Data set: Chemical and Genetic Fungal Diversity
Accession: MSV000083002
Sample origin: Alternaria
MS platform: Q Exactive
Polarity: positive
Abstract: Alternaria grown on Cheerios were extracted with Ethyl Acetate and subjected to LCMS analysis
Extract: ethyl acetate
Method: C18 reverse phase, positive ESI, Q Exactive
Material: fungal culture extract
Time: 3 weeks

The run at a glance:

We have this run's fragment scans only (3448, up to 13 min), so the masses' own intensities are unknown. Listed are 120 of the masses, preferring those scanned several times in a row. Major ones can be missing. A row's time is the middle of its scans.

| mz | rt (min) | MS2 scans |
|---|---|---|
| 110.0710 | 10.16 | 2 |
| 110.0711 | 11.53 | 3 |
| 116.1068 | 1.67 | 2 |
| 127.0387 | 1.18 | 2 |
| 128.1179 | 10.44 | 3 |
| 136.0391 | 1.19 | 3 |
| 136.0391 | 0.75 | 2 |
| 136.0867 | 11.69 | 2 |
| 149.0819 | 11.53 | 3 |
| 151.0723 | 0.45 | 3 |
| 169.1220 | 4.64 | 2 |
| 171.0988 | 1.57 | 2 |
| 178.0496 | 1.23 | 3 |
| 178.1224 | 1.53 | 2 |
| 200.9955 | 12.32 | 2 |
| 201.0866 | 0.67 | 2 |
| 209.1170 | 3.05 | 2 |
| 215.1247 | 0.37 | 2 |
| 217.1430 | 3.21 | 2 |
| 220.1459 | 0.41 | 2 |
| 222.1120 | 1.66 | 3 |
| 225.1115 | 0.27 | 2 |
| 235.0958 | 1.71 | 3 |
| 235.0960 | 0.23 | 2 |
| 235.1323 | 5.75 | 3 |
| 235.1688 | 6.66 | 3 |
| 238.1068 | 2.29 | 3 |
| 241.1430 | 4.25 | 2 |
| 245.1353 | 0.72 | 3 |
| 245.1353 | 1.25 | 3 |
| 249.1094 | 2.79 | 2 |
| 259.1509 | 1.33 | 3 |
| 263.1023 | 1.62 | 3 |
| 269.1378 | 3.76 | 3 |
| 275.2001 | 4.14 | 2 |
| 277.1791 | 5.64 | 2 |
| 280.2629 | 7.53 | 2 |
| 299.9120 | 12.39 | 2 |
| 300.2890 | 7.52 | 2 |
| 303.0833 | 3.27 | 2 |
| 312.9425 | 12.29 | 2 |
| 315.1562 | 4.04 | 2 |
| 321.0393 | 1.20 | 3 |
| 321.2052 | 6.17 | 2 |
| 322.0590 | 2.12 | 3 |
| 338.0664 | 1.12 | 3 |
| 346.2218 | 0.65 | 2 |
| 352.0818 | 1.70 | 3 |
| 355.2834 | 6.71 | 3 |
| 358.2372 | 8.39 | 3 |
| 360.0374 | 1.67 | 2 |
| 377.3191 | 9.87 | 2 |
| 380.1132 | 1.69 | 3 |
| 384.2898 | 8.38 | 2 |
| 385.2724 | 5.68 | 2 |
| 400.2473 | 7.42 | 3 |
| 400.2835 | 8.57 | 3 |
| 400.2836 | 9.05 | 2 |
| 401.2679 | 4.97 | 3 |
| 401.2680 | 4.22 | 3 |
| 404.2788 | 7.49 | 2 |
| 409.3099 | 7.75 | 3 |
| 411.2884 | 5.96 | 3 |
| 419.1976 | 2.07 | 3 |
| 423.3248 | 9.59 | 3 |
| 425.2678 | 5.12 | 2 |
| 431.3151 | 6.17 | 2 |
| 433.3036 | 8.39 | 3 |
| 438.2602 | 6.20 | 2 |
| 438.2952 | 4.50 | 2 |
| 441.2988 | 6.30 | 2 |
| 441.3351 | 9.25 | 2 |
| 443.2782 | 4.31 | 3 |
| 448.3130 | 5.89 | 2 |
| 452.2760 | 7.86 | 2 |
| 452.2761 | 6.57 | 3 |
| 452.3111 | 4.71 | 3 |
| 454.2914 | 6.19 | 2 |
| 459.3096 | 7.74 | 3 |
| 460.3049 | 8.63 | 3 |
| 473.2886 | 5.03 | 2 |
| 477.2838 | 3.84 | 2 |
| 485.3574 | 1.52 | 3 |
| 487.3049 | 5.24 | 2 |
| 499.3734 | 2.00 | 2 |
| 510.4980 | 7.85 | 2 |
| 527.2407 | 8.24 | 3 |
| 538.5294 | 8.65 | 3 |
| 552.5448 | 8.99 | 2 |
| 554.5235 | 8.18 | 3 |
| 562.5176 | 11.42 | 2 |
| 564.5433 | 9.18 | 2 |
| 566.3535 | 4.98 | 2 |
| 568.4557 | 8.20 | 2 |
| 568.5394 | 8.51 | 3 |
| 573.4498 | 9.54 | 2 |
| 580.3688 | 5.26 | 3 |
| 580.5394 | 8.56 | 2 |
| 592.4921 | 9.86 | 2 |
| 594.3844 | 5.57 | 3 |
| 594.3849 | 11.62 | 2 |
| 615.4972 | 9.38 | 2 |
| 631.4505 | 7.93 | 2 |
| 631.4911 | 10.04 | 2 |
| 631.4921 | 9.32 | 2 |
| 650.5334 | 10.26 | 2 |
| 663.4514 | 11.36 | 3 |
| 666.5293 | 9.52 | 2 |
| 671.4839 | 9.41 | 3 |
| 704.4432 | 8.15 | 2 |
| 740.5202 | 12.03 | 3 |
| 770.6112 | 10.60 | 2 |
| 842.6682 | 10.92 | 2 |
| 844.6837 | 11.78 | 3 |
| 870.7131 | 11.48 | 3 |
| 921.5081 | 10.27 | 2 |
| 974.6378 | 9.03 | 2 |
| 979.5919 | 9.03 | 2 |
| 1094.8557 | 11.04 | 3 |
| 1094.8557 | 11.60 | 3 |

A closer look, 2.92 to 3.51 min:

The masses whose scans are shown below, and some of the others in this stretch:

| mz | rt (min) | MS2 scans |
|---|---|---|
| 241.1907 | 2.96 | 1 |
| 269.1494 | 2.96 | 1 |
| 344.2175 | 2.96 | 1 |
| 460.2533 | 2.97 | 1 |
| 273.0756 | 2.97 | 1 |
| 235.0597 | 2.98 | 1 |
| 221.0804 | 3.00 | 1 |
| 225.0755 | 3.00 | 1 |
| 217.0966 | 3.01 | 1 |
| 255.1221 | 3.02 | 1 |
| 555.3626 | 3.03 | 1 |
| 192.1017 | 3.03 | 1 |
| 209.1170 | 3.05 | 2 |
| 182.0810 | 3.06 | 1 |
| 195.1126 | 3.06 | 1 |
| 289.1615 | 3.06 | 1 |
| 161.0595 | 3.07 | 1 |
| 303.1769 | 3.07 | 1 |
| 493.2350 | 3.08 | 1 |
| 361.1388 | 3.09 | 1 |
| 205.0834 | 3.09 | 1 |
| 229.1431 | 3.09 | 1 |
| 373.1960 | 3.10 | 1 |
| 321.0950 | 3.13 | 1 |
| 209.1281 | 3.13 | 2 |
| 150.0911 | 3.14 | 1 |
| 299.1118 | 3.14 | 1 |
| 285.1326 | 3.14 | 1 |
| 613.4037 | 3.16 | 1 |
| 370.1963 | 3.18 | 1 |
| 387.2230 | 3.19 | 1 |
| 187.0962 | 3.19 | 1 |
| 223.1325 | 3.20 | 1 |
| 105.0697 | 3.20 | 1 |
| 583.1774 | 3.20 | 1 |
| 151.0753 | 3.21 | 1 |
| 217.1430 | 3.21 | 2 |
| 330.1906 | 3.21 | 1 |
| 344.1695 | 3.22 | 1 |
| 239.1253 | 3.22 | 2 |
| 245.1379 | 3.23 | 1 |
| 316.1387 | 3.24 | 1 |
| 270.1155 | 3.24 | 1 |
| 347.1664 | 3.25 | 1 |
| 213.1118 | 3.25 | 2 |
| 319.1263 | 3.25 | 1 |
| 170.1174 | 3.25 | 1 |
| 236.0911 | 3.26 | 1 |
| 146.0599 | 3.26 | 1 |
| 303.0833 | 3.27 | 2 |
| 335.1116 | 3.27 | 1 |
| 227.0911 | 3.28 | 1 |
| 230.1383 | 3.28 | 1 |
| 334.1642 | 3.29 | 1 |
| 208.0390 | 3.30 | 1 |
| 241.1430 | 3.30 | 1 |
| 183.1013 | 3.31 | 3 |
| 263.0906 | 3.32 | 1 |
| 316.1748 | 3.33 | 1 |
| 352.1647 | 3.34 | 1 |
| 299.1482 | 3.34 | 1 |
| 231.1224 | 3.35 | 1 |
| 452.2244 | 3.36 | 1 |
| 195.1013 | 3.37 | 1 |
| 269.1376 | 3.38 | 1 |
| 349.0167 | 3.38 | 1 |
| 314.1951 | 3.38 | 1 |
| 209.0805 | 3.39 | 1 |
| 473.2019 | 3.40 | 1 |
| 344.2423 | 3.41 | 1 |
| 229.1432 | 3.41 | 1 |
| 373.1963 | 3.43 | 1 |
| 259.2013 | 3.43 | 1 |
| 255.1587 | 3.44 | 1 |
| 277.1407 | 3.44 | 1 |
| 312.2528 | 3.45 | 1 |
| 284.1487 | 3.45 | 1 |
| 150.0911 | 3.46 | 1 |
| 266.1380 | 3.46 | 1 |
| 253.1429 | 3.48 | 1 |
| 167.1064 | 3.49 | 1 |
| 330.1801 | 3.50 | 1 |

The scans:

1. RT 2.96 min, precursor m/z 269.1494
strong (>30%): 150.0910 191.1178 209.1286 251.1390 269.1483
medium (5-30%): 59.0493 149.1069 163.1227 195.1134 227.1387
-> Formula only (level 4): C13H20N2O4, [M+H]+.
Peak formulas, by exact mass: 269.1483 precursor | 251.1390 C13H19N2O3+ (H2O lost) | 227.1387 C11H19N2O3+ (C2H2O lost) | 209.1286 C11H17N2O2+ (C2H4O2 lost) | 195.1134 C10H15N2O2+ (C3H6O2 lost) | 191.1178 C11H15N2O+ (C2H6O3 lost) | 163.1227 C10H15N2+ (C3H6O4 lost) | 150.0910 C9H12NO+ (C4H9NO3 lost) | 149.1069 C9H13N2+ (C4H8O4 lost) | 59.0493 C3H7O+

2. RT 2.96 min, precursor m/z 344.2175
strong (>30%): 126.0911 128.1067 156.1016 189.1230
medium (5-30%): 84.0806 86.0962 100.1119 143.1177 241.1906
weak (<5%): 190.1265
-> Ion C16H30N3O5+, likely [M+H]+ of C16H29N3O5; structure open. (p = 0.98). Likely class: Carboxylic acids and derivatives.
Ranked candidates for C16H29N3O5 [M+H]+: CC(=O)NCCCCC(NC(=O)C(CC(C)C)NC(C)=O)C(=O)O (in silico) (0.15) | CCC(C)C(NC(C)=O)C(=O)NC(CCCCNC(C)=O)C(=O)O (in silico) (0.04) | not listed (0.81)
Peak formulas, by exact mass: 241.1906 C13H25N2O2+ (C3H5NO3 lost) | 189.1230 C8H17N2O3+ (C8H13NO2 lost) | 156.1016 C8H14NO2+ (C8H16N2O3 lost) | 143.1177 C7H15N2O+ | 128.1067 C7H14NO+ | 126.0911 C7H12NO+ | 100.1119 C6H14N+ | 86.0962 C5H12N+ | 84.0806 C5H10N+

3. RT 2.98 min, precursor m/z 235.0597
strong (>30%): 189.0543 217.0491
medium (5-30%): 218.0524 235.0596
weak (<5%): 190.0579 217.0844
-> Ion C12H11O5+, likely [M+H]+ of C12H10O5; structure open. (p = 0.94).
Ranked candidates for C12H10O5 [M+H]+: Cc1cc(=O)c2c(CC(=O)O)cc(O)cc2o1 (0.12) | Anhydrobrazilic Acid, COc1ccc2c(=O)c(CC(=O)O)coc2c1 (0.08) | 6-acetyl-5,7-dihydroxy-2-methylchromen-4-one, CC(=O)c1c(O)cc2oc(C)cc(=O)c2c1O (0.04) | not listed (0.76)
Peak formulas, by exact mass: 235.0596 precursor | 217.0491 C12H9O4+ (H2O lost) | 189.0543 C11H9O3+ (CH2O2 lost)

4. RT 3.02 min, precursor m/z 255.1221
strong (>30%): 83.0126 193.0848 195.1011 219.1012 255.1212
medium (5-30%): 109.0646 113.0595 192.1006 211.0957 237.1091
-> Ion C13H19O5+, likely [M+H]+ of C13H18O5; structure open. (p = 0.97).
Ranked candidates for C13H18O5 [M+H]+: CC(=CC(C)(O)C(C)O)c1cc(O)c(C)c(=O)o1 (in silico) (0.11) | not listed (0.89)
Peak formulas, by exact mass: 255.1212 precursor | 219.1012 C13H15O3+ (2 H2O lost) | 211.0957 C11H15O4+ (C2H4O lost) | 195.1011 C11H15O3+ (C2H4O2 lost) | 193.0848 C11H13O3+ (C2H6O2 lost) | 113.0595 C6H9O2+ (C7H10O3 lost) | 109.0646 C7H9O+ (C6H10O4 lost) | 83.0126 C4H3O2+ (C9H16O3 lost)

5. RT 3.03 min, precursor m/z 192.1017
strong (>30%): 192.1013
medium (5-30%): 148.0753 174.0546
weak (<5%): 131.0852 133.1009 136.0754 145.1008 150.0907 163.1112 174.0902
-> The ion is C11H14NO2+. (p = 1.00).
Peak formulas, by exact mass: 192.1013 precursor | 174.0902 C11H12NO+ (H2O lost) | 150.0907 C9H12NO+ (C2H2O lost) | 148.0753 C9H10NO+ (C2H4O lost) | 136.0754 C8H10NO+ (C3H4O lost) | 133.1009 C10H13+ (CHNO2 lost) | 131.0852 C10H11+ (CH3NO2 lost)

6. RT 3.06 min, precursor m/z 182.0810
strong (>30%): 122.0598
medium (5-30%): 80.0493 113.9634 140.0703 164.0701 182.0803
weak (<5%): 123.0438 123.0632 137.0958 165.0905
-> Ion C9H12NO3+, likely [M+H]+ of C9H11NO3; structure open. (p = 0.99).
Peak formulas, by exact mass: 182.0803 precursor | 164.0701 C9H10NO2+ (H2O lost) | 140.0703 C7H10NO2+ (C2H2O lost) | 123.0438 C7H7O2+ (C2H5NO lost) | 122.0598 C7H8NO+ (C2H4O2 lost) | 80.0493 C5H6N+ (C4H6O3 lost)

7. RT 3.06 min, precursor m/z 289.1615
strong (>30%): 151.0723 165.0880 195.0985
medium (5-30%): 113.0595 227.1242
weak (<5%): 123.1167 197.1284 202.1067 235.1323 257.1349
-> Ion C10H21N6O4+, likely [M+H]+ of C10H20N6O4; structure open. (p = 0.94). Likely class: Organooxygen compounds.
Ranked candidates for C10H20N6O4 [M+H]+: COCN(CO)c1nc(N)nc(N(COC)COC)n1 (0.50) | COCNc1nc(NCOC)nc(N(CO)COC)n1 (0.13) | not listed (0.37)
Peak formulas, by exact mass: 257.1349 C9H17N6O3+ (CH4O lost) | 227.1242 C8H15N6O2+ (C2H6O2 lost) | 195.0985 C7H11N6O+ | 113.0595 C6H9O2+ (C4H12N6O2 lost)

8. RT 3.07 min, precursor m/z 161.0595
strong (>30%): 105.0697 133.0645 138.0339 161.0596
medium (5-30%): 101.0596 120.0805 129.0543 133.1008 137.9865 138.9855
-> The ion is C10H9O2+. (p = 1.00).
Peak formulas, by exact mass: 161.0596 precursor | 133.0645 C9H9O+ (CO lost) | 105.0697 C8H9+ (C2O2 lost)

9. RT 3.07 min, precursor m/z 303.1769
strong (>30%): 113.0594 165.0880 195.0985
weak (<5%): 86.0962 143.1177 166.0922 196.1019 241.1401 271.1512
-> C11H23N6O4, [M]+: COCN(COC)c1nc(N)nc(N(COC)COC)[nH+]1 or an isomer (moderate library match). Compound class: Organoheterocyclic compounds.
Peak formulas, by exact mass: 271.1512 C10H19N6O3+ (CH4O lost) | 241.1401 C9H17N6O2+ (C2H6O2 lost) | 165.0880 C6H9N6+

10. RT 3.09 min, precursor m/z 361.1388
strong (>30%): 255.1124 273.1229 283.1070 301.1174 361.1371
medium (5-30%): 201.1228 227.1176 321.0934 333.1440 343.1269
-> Ion C18H21N2O6+, likely [M+H]+ of C18H20N2O6; structure open. (p = 0.96).
Ranked candidates for C18H20N2O6 [M+H]+: CC1=C(CCC(=O)O)C(=Cc2[nH]c(C=O)c(C)c2CCC(=O)O)NC1=O (in silico) (0.09) | Cc1c(-c2[nH]c(C=O)c(CCC(=O)O)c2C)[nH]c(C=O)c1CCC(=O)O (in silico) (0.03) | Cc1c(C=O)[nH]c(-c2[nH]c(C=O)c(C)c2CCC(=O)O)c1CCC(=O)O (in silico) (0.03) | not listed (0.85)
Peak formulas, by exact mass: 361.1371 precursor | 333.1440 C17H21N2O5+ (CO lost) | 301.1174 C16H17N2O4+ (C2H4O2 lost) | 283.1070 C16H15N2O3+ (C2H6O3 lost) | 273.1229 C15H17N2O3+ (C3H4O3 lost) | 255.1124 C15H15N2O2+ (C3H6O4 lost) | 227.1176 C14H15N2O+ (C4H6O5 lost)

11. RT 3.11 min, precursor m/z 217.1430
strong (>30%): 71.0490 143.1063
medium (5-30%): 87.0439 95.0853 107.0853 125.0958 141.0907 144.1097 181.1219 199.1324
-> Ion C11H21O4+, likely [M+H]+ of C11H20O4; structure open. (p = 0.93).
Peak formulas, by exact mass: 199.1324 C11H19O3+ (H2O lost) | 181.1219 C11H17O2+ (2 H2O lost) | 143.1063 C8H15O2+ (C3H6O2 lost) | 141.0907 C8H13O2+ (C3H8O2 lost) | 125.0958 C8H13O+ (C3H8O3 lost) | 107.0853 C8H11+ | 95.0853 C7H11+ (C4H10O4 lost) | 87.0439 C4H7O2+ (C7H14O2 lost) | 71.0490 C4H7O+ (C7H14O3 lost)

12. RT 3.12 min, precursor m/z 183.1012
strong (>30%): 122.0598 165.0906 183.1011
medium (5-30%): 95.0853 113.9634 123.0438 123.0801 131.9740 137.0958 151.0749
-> The ion is C10H15O3+. (p = 0.99).
Peak formulas, by exact mass: 183.1011 precursor | 165.0906 C10H13O2+ (H2O lost) | 151.0749 C9H11O2+ (CH4O lost) | 137.0958 C9H13O+ (CH2O2 lost) | 123.0801 C8H11O+ (C2H4O2 lost) | 123.0438 C7H7O2+ (C3H8O lost) | 95.0853 C7H11+ (C3H4O3 lost)

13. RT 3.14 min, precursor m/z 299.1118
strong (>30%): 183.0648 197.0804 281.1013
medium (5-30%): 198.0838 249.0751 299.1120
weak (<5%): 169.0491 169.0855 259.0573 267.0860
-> Ion C14H19O7+, likely [M+H]+ of C14H18O7; structure open. (p = 0.99).
Ranked candidates for C14H18O7 [M+H]+: COc1cc(C(C)(O)C(O)C(C)=CC(=O)O)oc(=O)c1C (in silico) (0.10) | not listed (0.90)
Peak formulas, by exact mass: 299.1120 precursor | 281.1013 C14H17O6+ (H2O lost) | 267.0860 C13H15O6+ (CH4O lost) | 249.0751 C13H13O5+ | 197.0804 C10H13O4+ (C4H6O3 lost) | 183.0648 C9H11O4+ (C5H8O3 lost) | 169.0855 C9H13O3+ (C5H6O4 lost) | 169.0491 C8H9O4+ (C6H10O3 lost)

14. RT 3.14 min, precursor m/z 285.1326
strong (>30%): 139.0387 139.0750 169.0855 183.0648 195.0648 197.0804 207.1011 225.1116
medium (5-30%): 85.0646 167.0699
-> Ion C14H21O6+, likely [M+H]+ of C14H20O6; structure open. (p = 0.99).
Peak formulas, by exact mass: 225.1116 C12H17O4+ (C2H4O2 lost) | 207.1011 C12H15O3+ (C2H6O3 lost) | 197.0804 C10H13O4+ (C4H8O2 lost) | 195.0648 C10H11O4+ (C4H10O2 lost) | 183.0648 C9H11O4+ (C5H10O2 lost) | 169.0855 C9H13O3+ (C5H8O3 lost) | 167.0699 C9H11O3+ (C5H10O3 lost) | 139.0750 C8H11O2+ (C6H10O4 lost) | 139.0387 C7H7O3+ (C7H14O3 lost) | 85.0646 C5H9O+

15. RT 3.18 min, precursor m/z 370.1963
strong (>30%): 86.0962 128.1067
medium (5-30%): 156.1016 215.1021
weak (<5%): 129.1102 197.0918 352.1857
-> Ion C17H28N3O6+, likely [M+H]+ of C17H27N3O6; structure open. (p = 0.86). Likely class: Carboxylic acids and derivatives.
Peak formulas, by exact mass: 352.1857 C17H26N3O5+ (H2O lost) | 215.1021 C9H15N2O4+ (C8H13NO2 lost) | 156.1016 C8H14NO2+ | 128.1067 C7H14NO+ | 86.0962 C5H12N+

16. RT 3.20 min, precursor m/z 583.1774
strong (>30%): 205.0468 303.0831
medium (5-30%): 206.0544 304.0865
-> The ion is C28H32NaO12+. (p = 0.99).
Peak formulas, by exact mass: 303.0831 C14H16NaO6+ | 206.0544 C9H11NaO4+• | 205.0468 C9H10NaO4+

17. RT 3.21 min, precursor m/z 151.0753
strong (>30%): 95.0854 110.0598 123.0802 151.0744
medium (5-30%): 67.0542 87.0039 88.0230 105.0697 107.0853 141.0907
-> The ion is C9H11O2+. (p = 0.91).
Peak formulas, by exact mass: 151.0744 precursor | 123.0802 C8H11O+ (CO lost) | 107.0853 C8H11+ (CO2 lost) | 105.0697 C8H9+ (CH2O2 lost) | 95.0854 C7H11+ (C2O2 lost) | 67.0542 C5H7+ (C4H4O2 lost)

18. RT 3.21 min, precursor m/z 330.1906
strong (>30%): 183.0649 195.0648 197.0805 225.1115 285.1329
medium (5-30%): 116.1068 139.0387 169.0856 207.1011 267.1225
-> The ion is C16H28NO6+. (p = 1.00).
Peak formulas, by exact mass: 285.1329 C14H21O6+ (C2H7N lost) | 267.1225 C14H19O5+ | 225.1115 C12H17O4+ (C4H11NO2 lost) | 197.0805 C10H13O4+ (C6H15NO2 lost) | 183.0649 C9H11O4+ (C7H17NO2 lost) | 169.0856 C9H13O3+ (C7H15NO3 lost) | 139.0387 C7H7O3+ (C9H21NO3 lost)

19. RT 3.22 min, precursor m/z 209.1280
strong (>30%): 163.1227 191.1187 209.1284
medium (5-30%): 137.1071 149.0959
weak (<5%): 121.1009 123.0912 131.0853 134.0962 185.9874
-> The ion is C11H17N2O2+. (p = 0.98).
Peak formulas, by exact mass: 209.1284 precursor | 163.1227 C10H15N2+ (CH2O2 lost) | 149.0959 C10H13O+ (CH4N2O lost) | 137.1071 C8H13N2+ (C3H4O2 lost) | 134.0962 C9H12N+ (C2H5NO2 lost) | 131.0853 C10H11+ (CH6N2O2 lost) | 123.0912 C7H11N2+ (C4H6O2 lost)

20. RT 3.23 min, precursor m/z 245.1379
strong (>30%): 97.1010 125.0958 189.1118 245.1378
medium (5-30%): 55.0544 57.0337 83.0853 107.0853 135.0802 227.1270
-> Level 3: related to the [M+H]+ ion of Diethyl 2-methyl-3-oxosuccinate, CCOC(=O)C(=O)C(C)C(=O)OCC, with +C3H6 (+42.0470 Da). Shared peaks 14, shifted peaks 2. Ion C12H21O5+, neutral C12H20O5. The formula is firmer than the structure.
Peak formulas, by exact mass: 245.1378 precursor | 189.1118 C9H17O4+ (C3H4O lost) | 135.0802 C9H11O+ | 125.0958 C8H13O+ (C4H8O4 lost) | 107.0853 C8H11+ (C4H10O5 lost) | 97.1010 C7H13+ (C5H8O5 lost) | 83.0853 C6H11+ (C6H10O5 lost) | 57.0337 C3H5O+ (C9H16O4 lost) | 55.0544 C4H7+ (C8H14O5 lost)

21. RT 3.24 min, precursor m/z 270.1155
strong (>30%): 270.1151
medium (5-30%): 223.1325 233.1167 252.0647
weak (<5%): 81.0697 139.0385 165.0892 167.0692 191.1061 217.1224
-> Low-mass fragments fit 139.0385 C7H7O3+, 81.0697 C6H9+.

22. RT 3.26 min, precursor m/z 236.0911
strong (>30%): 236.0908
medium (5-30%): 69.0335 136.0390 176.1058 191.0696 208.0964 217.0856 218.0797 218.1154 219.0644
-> The ion is C12H14NO4+. (p = 0.98).
Peak formulas, by exact mass: 236.0908 precursor | 219.0644 C12H11O4+ (NH3 lost) | 208.0964 C11H14NO3+ (CO lost) | 191.0696 C11H11O3+ (CH3NO lost) | 136.0390 C7H6NO2+ (C5H8O2 lost) | 69.0335 C4H5O+ (C8H9NO3 lost)

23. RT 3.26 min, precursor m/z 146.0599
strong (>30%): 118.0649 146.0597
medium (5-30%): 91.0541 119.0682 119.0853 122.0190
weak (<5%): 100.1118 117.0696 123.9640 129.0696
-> The ion is C9H8NO+. (p = 1.00).
Peak formulas, by exact mass: 146.0597 precursor | 118.0649 C8H8N+ (CO lost) | 91.0541 C7H7+ (C2HNO lost)

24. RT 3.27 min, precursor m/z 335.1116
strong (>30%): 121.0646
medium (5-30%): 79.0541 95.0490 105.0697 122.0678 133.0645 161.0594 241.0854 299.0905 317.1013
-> Ion formula probably C17H19O7+. (p = 0.81).
Peak formulas, by exact mass: 317.1013 C17H17O6+ (H2O lost) | 299.0905 C17H15O5+ (2 H2O lost) | 241.0854 C15H13O3+ (C2H6O4 lost) | 161.0594 C10H9O2+ (C7H10O5 lost) | 133.0645 C9H9O+ | 121.0646 C8H9O+ | 105.0697 C8H9+ | 95.0490 C6H7O+ | 79.0541 C6H7+

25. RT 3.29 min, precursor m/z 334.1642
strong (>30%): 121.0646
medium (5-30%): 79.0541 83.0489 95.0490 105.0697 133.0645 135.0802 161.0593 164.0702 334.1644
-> The ion is C18H24NO5+. (p = 1.00).
Peak formulas, by exact mass: 334.1644 precursor | 164.0702 C9H10NO2+ (C9H14O3 lost) | 161.0593 C10H9O2+ (C8H15NO3 lost) | 135.0802 C9H11O+ (C9H13NO4 lost) | 133.0645 C9H9O+ | 121.0646 C8H9O+ | 105.0697 C8H9+ | 95.0490 C6H7O+ | 83.0489 C5H7O+ | 79.0541 C6H7+

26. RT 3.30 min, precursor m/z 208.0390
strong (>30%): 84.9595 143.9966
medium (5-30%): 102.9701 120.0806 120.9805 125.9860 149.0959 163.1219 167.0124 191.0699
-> No confident match or formula.

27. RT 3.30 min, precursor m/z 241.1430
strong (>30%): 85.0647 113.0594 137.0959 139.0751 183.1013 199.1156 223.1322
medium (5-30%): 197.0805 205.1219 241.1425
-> Ion C13H21O4+, likely [M+H]+ of C13H20O4; structure open. (p = 0.93).
Peak formulas, by exact mass: 241.1425 precursor | 223.1322 C13H19O3+ (H2O lost) | 205.1219 C13H17O2+ (2 H2O lost) | 197.0805 C10H13O4+ (C3H8 lost) | 183.1013 C10H15O3+ (C3H6O lost) | 139.0751 C8H11O2+ (C5H10O2 lost) | 137.0959 C9H13O+ (C4H8O3 lost) | 113.0594 C6H9O2+ (C7H12O2 lost) | 85.0647 C5H9O+ (C8H12O3 lost)

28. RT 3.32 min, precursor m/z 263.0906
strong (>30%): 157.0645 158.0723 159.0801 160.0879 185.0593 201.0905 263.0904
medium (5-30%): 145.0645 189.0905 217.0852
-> The ion is C14H15O5+. (p = 0.99).
Ranked candidates for C14H14O5 [M+H]+: COc1cc(C)c2c(c1)C1OC(=O)CC1(C)OC2=O (0.06) | COC(=O)C12CC(=O)OC1c1cc(OC)ccc1C2 (0.05) | CC=C1C(=O)OC23C=CC4C(OC)=COC(OC12)C43 (in silico) (0.05) | COC(=O)C1=CC2C=C(C)C1C1(CCC(=O)O1)C2=O (0.03) | not listed (0.81)
Peak formulas, by exact mass: 263.0904 precursor | 217.0852 C13H13O3+ (CH2O2 lost) | 201.0905 C13H13O2+ (CH2O3 lost) | 189.0905 C12H13O2+ (C2H2O3 lost) | 185.0593 C12H9O2+ (C2H6O3 lost) | 160.0879 C11H12O+• | 159.0801 C11H11O+ (C3H4O4 lost) | 158.0723 C11H10O+• | 157.0645 C11H9O+ (C3H6O4 lost) | 145.0645 C10H9O+ (C4H6O4 lost)

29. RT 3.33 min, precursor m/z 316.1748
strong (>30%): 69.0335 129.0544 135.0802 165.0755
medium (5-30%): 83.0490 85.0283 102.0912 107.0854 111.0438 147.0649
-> The ion is C15H26NO6+. (p = 0.99).
Peak formulas, by exact mass: 165.0755 C6H13O5+ (C9H13NO lost) | 147.0649 C6H11O4+ (C9H15NO2 lost) | 135.0802 C9H11O+ (C6H15NO5 lost) | 129.0544 C6H9O3+ (C9H17NO3 lost) | 111.0438 C6H7O2+ | 107.0854 C8H11+ | 85.0283 C4H5O2+ | 83.0490 C5H7O+ | 69.0335 C4H5O+

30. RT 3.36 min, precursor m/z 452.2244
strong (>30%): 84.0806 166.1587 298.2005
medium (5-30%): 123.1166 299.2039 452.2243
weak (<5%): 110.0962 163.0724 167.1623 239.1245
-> Tentatively COC(=O)CCC(=O)OCCN1C(C)(C)CC(OC(=O)CCC(=O)OC)CC1(C)C (C21H35NO8, [M+Na]+). (p = 0.52).
Ranked candidates for C21H35NO8 [M+Na]+: COC(=O)CCC(=O)OCCN1C(C)(C)CC(OC(=O)CCC(=O)OC)CC1(C)C (0.52) | not listed (0.48)
Peak formulas, by exact mass: 452.2243 precursor | 298.2005 C16H28NO4+ (C5H7NaO4 lost) | 166.1587 C11H20N+ | 123.1166 C9H15+ | 84.0806 C5H10N+

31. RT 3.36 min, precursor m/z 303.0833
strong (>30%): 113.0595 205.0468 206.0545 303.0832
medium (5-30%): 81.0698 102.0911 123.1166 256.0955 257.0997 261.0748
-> Ion C14H16NaO6+, likely [M+Na]+ of C14H16O6; structure open. (p = 0.79).
Peak formulas, by exact mass: 303.0832 precursor | 261.0748 C14H13O5+ | 206.0545 C9H11NaO4+• | 205.0468 C9H10NaO4+ (C5H6O2 lost) | 113.0595 C6H9O2+ (C8H7NaO4 lost) | 81.0698 C6H9+

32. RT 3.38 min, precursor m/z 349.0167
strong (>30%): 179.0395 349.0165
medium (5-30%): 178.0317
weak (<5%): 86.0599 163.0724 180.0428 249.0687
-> Ion formula probably C17H11ClN2NaOS+. This scan alone may not settle the call. (p = 0.73).
Ranked candidates for C17H11ClN2OS [M+Na]+: N#CC(=C(O)C(Cl)c1ccccc1)c1nc2ccccc2s1 (0.24) | N#CC(C(=O)C(Cl)c1ccccc1)c1nc2ccccc2s1 (0.05) | not listed (0.71)
Peak formulas, by exact mass: 349.0165 precursor | 179.0395 C9H9NOS+• | 178.0317 C9H8NOS+ (C8H3ClNNa lost)

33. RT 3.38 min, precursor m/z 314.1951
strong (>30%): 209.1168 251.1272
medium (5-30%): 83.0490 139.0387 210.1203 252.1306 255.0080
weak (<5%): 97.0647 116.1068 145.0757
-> Ion C16H28NO5+, likely [M+NH4]+ of C16H24O5; structure open. (p = 0.83).
Peak formulas, by exact mass: 251.1272 C14H19O4+ | 209.1168 C12H17O3+ (C4H11NO2 lost) | 139.0387 C7H7O3+ (C9H21NO2 lost) | 97.0647 C6H9O+ | 83.0490 C5H7O+

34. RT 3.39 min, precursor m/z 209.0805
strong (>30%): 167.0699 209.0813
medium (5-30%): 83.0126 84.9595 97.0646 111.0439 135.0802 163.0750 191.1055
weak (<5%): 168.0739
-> The ion is C11H13O4+. (p = 1.00).
Peak formulas, by exact mass: 209.0813 precursor | 167.0699 C9H11O3+ (C2H2O lost) | 163.0750 C10H11O2+ (CH2O2 lost) | 135.0802 C9H11O+ (C2H2O3 lost) | 111.0439 C6H7O2+ (C5H6O2 lost) | 97.0646 C6H9O+ (C5H4O3 lost) | 83.0126 C4H3O2+ (C7H10O2 lost)

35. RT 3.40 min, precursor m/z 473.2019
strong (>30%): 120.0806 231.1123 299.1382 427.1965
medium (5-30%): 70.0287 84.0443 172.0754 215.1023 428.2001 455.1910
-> Ion C23H29N4O7+, likely [M+H]+ of C23H28N4O7; structure open. (p = 0.75).
Peak formulas, by exact mass: 455.1910 C23H27N4O6+ (H2O lost) | 427.1965 C22H27N4O5+ (CH2O2 lost) | 299.1382 C17H19N2O3+ (C6H10N2O4 lost) | 231.1123 C13H15N2O2+ | 215.1023 C9H15N2O4+ | 172.0754 C11H10NO+ | 120.0806 C8H10N+ | 84.0443 C4H6NO+ | 70.0287 C3H4NO+

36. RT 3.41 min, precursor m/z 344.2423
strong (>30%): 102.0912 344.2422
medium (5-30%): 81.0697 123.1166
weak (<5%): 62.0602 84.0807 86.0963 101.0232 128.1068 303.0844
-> Ion C18H34NO5+, likely [M+H]+ of C18H33NO5; structure open. (p = 0.97). Likely class: Fatty Acyls.
Ranked candidates for C18H33NO5 [M+H]+: CCCOC(=O)CCC(=O)OC1CC(C)(C)N(CCO)C(C)(C)C1 (in silico) (0.07) | CC(C)OC(=O)CCC(=O)OC1CC(C)(C)N(CCO)C(C)(C)C1 (in silico) (0.04) | not listed (0.89)
Peak formulas, by exact mass: 344.2422 precursor | 128.1068 C7H14NO+ | 123.1166 C9H15+ | 102.0912 C5H12NO+ | 101.0232 C4H5O3+ | 81.0697 C6H9+ | 62.0602 C2H8NO+

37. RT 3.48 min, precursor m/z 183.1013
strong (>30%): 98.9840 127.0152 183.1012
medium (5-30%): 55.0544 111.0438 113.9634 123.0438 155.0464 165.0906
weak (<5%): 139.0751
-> The ion is C10H15O3+.

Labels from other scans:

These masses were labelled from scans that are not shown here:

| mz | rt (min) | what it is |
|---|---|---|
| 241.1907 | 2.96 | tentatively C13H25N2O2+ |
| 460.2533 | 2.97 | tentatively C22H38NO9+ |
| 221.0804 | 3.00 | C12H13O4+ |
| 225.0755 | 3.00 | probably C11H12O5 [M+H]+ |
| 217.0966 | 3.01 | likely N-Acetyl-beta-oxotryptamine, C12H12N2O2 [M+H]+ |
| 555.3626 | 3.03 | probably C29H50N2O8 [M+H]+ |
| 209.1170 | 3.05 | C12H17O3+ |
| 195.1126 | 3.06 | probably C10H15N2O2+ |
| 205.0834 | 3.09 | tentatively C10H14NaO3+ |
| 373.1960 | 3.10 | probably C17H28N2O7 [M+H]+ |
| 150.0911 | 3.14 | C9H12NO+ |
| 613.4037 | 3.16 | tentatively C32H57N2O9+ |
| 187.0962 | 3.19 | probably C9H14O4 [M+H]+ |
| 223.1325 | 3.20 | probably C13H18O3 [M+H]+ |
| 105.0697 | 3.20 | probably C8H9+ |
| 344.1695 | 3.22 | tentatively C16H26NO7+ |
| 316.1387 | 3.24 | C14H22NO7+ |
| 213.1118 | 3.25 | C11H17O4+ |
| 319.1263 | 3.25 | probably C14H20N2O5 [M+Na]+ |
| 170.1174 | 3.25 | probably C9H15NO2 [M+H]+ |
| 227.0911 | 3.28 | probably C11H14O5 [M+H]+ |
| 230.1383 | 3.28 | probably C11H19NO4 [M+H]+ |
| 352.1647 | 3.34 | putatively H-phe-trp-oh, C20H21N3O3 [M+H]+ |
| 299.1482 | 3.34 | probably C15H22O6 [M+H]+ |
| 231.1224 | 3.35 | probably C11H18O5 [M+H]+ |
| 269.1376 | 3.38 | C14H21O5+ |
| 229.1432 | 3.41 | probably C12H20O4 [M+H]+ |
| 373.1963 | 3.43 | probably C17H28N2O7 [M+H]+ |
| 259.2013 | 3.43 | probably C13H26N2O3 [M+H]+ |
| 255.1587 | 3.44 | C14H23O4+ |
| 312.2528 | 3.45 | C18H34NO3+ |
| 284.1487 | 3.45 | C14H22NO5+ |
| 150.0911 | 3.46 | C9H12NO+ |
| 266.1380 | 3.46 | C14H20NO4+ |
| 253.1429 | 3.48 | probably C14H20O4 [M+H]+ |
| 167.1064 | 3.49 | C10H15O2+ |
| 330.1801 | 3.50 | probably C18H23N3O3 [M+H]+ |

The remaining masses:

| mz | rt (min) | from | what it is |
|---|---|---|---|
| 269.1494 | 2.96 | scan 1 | probably C13H20N2O4 [M+H]+ |
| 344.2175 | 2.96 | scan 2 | probably C16H29N3O5 [M+H]+ |
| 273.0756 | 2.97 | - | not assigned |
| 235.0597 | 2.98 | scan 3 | probably C12H10O5 [M+H]+ |
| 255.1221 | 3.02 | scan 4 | probably C13H18O5 [M+H]+ |
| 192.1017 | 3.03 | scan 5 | C11H14NO2+ |
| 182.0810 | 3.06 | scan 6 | probably C9H11NO3 [M+H]+ |
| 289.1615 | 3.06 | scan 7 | probably C10H20N6O4 [M+H]+ |
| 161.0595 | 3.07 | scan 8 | C10H9O2+ |
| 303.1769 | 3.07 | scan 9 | tentatively COCN(COC)c1nc(N)nc(N(COC)COC)[nH+]1 or an isomer, C11H23N6O4 [M]+, usually a lab contaminant |
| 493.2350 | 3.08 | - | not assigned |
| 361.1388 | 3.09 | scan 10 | probably C18H20N2O6 [M+H]+ |
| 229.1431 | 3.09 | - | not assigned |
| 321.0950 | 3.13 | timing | probably [M+Na]+ of the molecule that gives 299.1118 (C14H18O7) |
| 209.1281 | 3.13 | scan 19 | C11H17N2O2+ |
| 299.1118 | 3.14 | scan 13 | probably C14H18O7 [M+H]+ |
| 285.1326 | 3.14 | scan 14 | probably C14H20O6 [M+H]+ |
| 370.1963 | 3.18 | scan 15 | probably C17H27N3O6 [M+H]+ |
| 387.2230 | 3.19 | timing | probably [M+NH4]+ of the molecule that gives 370.1963 (C17H27N3O6) |
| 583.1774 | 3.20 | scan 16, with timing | probably [2M+Na]+ of the molecule that gives 303.0833 (C14H16O6) |
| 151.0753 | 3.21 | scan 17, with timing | probably [M+H-2H2O]+ of the molecule that gives 187.0962 (C9H14O4) |
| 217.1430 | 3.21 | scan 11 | probably C11H20O4 [M+H]+ |
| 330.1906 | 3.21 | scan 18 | C16H28NO6+ |
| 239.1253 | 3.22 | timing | probably [M+Na]+ of the molecule that gives 217.1430 (C11H20O4) |
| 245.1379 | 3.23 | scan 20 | probably C12H20O5 [M+H]+ |
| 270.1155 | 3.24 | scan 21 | not assigned |
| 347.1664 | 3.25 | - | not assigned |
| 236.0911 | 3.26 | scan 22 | C12H14NO4+ |
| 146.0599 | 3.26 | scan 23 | C9H8NO+ |
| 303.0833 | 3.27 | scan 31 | probably C14H16O6 [M+Na]+ |
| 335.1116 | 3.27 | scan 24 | tentatively C17H19O7+ |
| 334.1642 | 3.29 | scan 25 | C18H24NO5+ |
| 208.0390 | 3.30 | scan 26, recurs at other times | not assigned (perhaps background, or a peak's tail) |
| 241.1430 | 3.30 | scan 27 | probably C13H20O4 [M+H]+ |
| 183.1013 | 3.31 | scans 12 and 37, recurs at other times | C10H15O3+ (perhaps background, or a peak's tail) |
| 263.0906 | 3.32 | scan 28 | C14H15O5+ |
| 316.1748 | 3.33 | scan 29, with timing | probably [M+NH4]+ of the molecule that gives 299.1482 (C15H22O6) |
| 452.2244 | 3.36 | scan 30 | tentatively COC(=O)CCC(=O)OCCN1C(C)(C)CC(OC(=O)CCC(=O)OC)CC1(C)C, C21H35NO8 [M+Na]+, usually a lab contaminant |
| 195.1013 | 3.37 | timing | probably [M+H-2H2O]+ of the molecule that gives 231.1224 (C11H18O5) |
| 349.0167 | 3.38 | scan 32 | tentatively C17H11ClN2NaOS+ |
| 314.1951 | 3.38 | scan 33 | probably C16H24O5 [M+NH4]+ |
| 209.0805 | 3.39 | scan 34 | C11H13O4+ |
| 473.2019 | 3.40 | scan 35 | probably C23H28N4O7 [M+H]+ |
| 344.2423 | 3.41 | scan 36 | probably C18H33NO5 [M+H]+ |
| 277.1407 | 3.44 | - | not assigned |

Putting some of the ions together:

- At 3.14 min, 2 masses probably come from one molecule, C14H18O7: 299.1118 [M+H]+ and 321.0950 [M+Na]+.
- At 3.18 min, 2 masses probably come from one molecule, C17H27N3O6: 370.1963 [M+H]+ and 387.2230 [M+NH4]+.
- At 3.19 min, 2 masses probably come from one molecule, C9H14O4: 187.0962 [M+H]+ and 151.0753 [M+H-2H2O]+.
- At 3.21 min, 2 masses probably come from one molecule, C11H20O4: 217.1430 [M+H]+ and 239.1253 [M+Na]+.
- At 3.27 min, 2 masses probably come from one molecule, C14H16O6: 303.0833 [M+Na]+ and 583.1774 [2M+Na]+.
- At 3.34 min, 2 masses probably come from one molecule, C15H22O6: 299.1482 [M+H]+ and 316.1748 [M+NH4]+.
- At 3.35 min, 2 masses probably come from one molecule, C11H18O5: 231.1224 [M+H]+ and 195.1013 [M+H-2H2O]+.